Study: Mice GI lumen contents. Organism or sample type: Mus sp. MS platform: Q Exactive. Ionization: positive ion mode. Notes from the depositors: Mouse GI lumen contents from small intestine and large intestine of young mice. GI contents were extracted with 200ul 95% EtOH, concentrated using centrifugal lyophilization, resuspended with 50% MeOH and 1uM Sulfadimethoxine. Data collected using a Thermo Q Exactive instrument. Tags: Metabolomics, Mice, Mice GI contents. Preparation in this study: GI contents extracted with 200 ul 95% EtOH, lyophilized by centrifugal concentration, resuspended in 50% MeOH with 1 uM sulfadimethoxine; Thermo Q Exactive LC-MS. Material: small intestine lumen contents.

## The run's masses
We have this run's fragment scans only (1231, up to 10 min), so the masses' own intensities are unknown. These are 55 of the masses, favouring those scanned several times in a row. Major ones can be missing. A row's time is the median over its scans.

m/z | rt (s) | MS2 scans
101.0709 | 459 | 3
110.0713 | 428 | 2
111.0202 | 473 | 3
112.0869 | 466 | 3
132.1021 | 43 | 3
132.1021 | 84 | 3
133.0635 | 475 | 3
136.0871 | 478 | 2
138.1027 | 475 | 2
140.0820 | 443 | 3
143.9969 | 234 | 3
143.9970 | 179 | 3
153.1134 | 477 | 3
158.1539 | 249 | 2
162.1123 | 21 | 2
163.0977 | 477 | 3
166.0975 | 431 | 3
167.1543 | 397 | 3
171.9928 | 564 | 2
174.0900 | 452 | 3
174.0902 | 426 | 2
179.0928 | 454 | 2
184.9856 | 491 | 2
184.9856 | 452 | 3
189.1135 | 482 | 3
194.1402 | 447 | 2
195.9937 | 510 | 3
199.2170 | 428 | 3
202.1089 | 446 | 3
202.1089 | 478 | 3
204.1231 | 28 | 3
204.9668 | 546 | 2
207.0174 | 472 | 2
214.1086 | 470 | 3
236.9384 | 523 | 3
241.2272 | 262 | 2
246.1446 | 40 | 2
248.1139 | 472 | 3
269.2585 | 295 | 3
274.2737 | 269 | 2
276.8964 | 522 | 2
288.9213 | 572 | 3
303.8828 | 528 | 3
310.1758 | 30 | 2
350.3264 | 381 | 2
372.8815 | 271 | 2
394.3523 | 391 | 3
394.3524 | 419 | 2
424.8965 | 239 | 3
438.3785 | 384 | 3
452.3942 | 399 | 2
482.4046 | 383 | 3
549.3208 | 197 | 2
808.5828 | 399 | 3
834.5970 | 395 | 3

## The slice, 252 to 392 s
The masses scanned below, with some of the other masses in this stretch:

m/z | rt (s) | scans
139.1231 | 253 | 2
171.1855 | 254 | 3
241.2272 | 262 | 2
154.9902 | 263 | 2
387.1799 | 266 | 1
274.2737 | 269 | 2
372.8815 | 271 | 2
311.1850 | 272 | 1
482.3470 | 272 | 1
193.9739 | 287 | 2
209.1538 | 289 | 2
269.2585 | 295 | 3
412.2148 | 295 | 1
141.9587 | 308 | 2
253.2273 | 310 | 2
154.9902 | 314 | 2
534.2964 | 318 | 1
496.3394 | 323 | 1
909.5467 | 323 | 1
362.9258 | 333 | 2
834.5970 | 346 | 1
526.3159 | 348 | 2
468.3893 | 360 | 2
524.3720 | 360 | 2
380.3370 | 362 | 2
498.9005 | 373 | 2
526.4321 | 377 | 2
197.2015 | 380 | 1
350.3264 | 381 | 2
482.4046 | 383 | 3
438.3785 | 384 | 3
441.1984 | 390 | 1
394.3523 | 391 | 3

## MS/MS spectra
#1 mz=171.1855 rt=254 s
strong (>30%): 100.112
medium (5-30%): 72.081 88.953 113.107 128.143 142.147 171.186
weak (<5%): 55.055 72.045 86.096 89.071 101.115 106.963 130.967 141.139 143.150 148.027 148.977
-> Fragments: 100.112 C6H14N+, 72.081 C4H10N+. C10H23N2+; most likely C10H22N2 as [M+H]+. No structure assigned.
Candidates for C10H22N2 [M+H]+, with the chance of each: N,N,N',N'-tetraethylethene-1,2-diamine, CCN(C=CN(CC)CC)CC 0.17; not listed 0.83

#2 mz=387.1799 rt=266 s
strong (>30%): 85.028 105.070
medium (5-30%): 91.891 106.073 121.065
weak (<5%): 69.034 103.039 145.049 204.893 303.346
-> Fragment formulas: 121.065 C8H9O+, 105.070 C8H9+, 85.028 C4H5O2+. Tentative composition C22H27O6+.

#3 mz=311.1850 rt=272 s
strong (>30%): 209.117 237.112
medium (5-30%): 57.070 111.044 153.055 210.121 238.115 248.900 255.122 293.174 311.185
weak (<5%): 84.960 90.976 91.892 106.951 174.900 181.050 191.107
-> Fragment formulas: 293.174 C17H25O4+, 255.122 C13H19O5+, 237.112 C13H17O4+, 209.117 C12H17O3+, 153.055 C8H9O3+, 57.070 C4H9+. Tentative composition C17H27O5+.

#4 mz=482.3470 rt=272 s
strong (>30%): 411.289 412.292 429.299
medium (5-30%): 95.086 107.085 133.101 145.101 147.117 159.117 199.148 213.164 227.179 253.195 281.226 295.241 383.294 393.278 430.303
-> Assigned ions: 429.299 C27H41O4+, 411.289 C27H39O3+, 253.195 C19H25+, 213.164 C16H21+. C27H48NO6+; most likely C27H44O6 as [M+NH4]+. No structure assigned. Class: Steroids and steroid derivatives.

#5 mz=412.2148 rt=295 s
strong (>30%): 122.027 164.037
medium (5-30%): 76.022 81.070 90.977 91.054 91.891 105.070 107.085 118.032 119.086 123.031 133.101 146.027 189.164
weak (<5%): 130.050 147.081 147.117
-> Fragments: 189.164 C14H21+, 164.037 C5H10NO3S+, 146.027 C5H8NO2S+, 122.027 C3H8NO2S+, 119.086 C9H11+, 118.032 C4H8NOS+. C21H34NO5S+; most likely C21H33NO5S as [M+H]+. No structure assigned.
Candidates for C21H33NO5S [M+H]+, with the chance of each: CCCCCCCC=CC=CC=CC(CC(=O)O)SCC(NC(C)=O)C(=O)O (in silico) 0.14; CCCCCC=CC=CC=CC(CCCC(=O)O)SCC(NC(C)=O)C(=O)O (in silico) 0.03; not listed 0.83

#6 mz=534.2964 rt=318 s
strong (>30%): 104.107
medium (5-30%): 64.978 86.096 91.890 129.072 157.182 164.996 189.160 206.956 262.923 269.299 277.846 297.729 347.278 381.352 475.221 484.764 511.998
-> Fragments: 164.996 C6H6KO3+, 104.107 C5H14NO+, 86.096 C5H12N+. C24H50KNO7P+; most likely C24H50NO7P as [M+K]+. No structure assigned. Class: Glycerophospholipids.

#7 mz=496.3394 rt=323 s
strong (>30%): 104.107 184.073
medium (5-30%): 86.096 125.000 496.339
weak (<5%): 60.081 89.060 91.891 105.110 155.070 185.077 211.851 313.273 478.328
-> Appears at about the same time as scan 6, and the two masses fit one molecule, C24H50NO7P, as [M+K]+ there and [M+H]+ here. Lipid: LPC 16:0 (C24H50NO7P, [M+H]+). Branching and the place of the chain on the backbone are not determined.

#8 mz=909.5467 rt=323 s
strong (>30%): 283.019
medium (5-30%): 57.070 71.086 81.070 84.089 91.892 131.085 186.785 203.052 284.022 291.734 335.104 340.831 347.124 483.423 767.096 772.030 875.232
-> Fragments: 283.019 C6H13NaO9P+, 203.052 C6H12NaO6+, 81.070 C6H9+, 57.070 C4H9+. Probably PI 38:4, C47H83O13P, as [M+Na]+.

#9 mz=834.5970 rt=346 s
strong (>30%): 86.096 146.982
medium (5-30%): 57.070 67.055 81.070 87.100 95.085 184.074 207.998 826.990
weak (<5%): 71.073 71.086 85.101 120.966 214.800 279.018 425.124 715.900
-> The ion is C48H85NO8P+. A better scan would help confirm this. Some main peaks are unassigned, so the spectrum may be mixed.

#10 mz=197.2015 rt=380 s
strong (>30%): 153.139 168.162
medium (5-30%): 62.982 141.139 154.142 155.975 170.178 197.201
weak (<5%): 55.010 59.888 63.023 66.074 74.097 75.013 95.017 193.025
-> Neutral losses: C4H8 to 141.139. Ranked ion formulas (unconfirmed): C12H25N2+ 0.62. If right, neutral C12H24N2, [M+H]+. If C12H25N2+: assigned product ions: 153.139 C9H17N2+, 141.139 C8H17N2+, 74.097 C4H12N+. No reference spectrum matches.

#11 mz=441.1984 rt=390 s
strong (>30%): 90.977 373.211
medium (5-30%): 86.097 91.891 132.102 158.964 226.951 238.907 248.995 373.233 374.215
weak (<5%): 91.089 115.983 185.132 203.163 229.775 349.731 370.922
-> By mass alone: 132.102 C6H14NO2+, 86.097 C5H12N+. Formula: undetermined. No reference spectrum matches.

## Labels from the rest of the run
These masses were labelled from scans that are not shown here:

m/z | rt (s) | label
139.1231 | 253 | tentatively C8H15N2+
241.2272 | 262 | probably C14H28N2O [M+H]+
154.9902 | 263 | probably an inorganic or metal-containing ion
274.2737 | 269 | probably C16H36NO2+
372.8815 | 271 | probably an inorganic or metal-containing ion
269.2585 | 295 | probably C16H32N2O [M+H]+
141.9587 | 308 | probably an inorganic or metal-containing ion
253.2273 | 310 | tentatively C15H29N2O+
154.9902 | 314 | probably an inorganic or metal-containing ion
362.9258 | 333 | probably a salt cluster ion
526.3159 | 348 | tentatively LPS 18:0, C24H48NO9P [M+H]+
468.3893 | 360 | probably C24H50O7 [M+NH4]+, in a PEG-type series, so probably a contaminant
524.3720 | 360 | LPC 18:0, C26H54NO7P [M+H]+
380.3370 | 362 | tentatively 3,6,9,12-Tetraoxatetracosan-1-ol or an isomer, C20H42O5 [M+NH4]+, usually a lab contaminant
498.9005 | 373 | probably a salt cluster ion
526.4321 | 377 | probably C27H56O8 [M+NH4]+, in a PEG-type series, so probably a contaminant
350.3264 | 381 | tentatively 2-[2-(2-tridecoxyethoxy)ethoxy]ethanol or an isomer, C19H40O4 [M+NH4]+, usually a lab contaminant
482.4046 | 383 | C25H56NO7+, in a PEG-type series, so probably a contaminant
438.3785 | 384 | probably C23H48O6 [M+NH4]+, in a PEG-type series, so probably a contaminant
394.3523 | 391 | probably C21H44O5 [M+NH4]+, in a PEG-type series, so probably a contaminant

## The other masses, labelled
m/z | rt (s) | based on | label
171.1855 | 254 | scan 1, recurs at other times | probably C10H22N2 [M+H]+ (perhaps background, or a peak's tail)
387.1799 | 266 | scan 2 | tentatively C22H27O6+
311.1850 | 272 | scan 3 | tentatively C17H27O5+
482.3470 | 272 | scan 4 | probably C27H44O6 [M+NH4]+
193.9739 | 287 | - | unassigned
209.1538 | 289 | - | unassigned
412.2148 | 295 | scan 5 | probably C21H33NO5S [M+H]+
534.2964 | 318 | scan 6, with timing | probably [M+K]+ of the molecule that gives 496.3394 (LPC 16:0)
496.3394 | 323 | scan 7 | LPC 16:0, C24H50NO7P [M+H]+
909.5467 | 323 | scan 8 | likely PI 38:4, C47H83O13P [M+Na]+
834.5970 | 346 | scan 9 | probably C48H85NO8P+ (the spectrum may be mixed)
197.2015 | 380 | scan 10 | unassigned
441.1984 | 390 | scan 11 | unassigned

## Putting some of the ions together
- At 323 s, 2 masses probably come from one molecule, LPC 16:0 (C24H50NO7P): 496.3394 [M+H]+ and 534.2964 [M+K]+.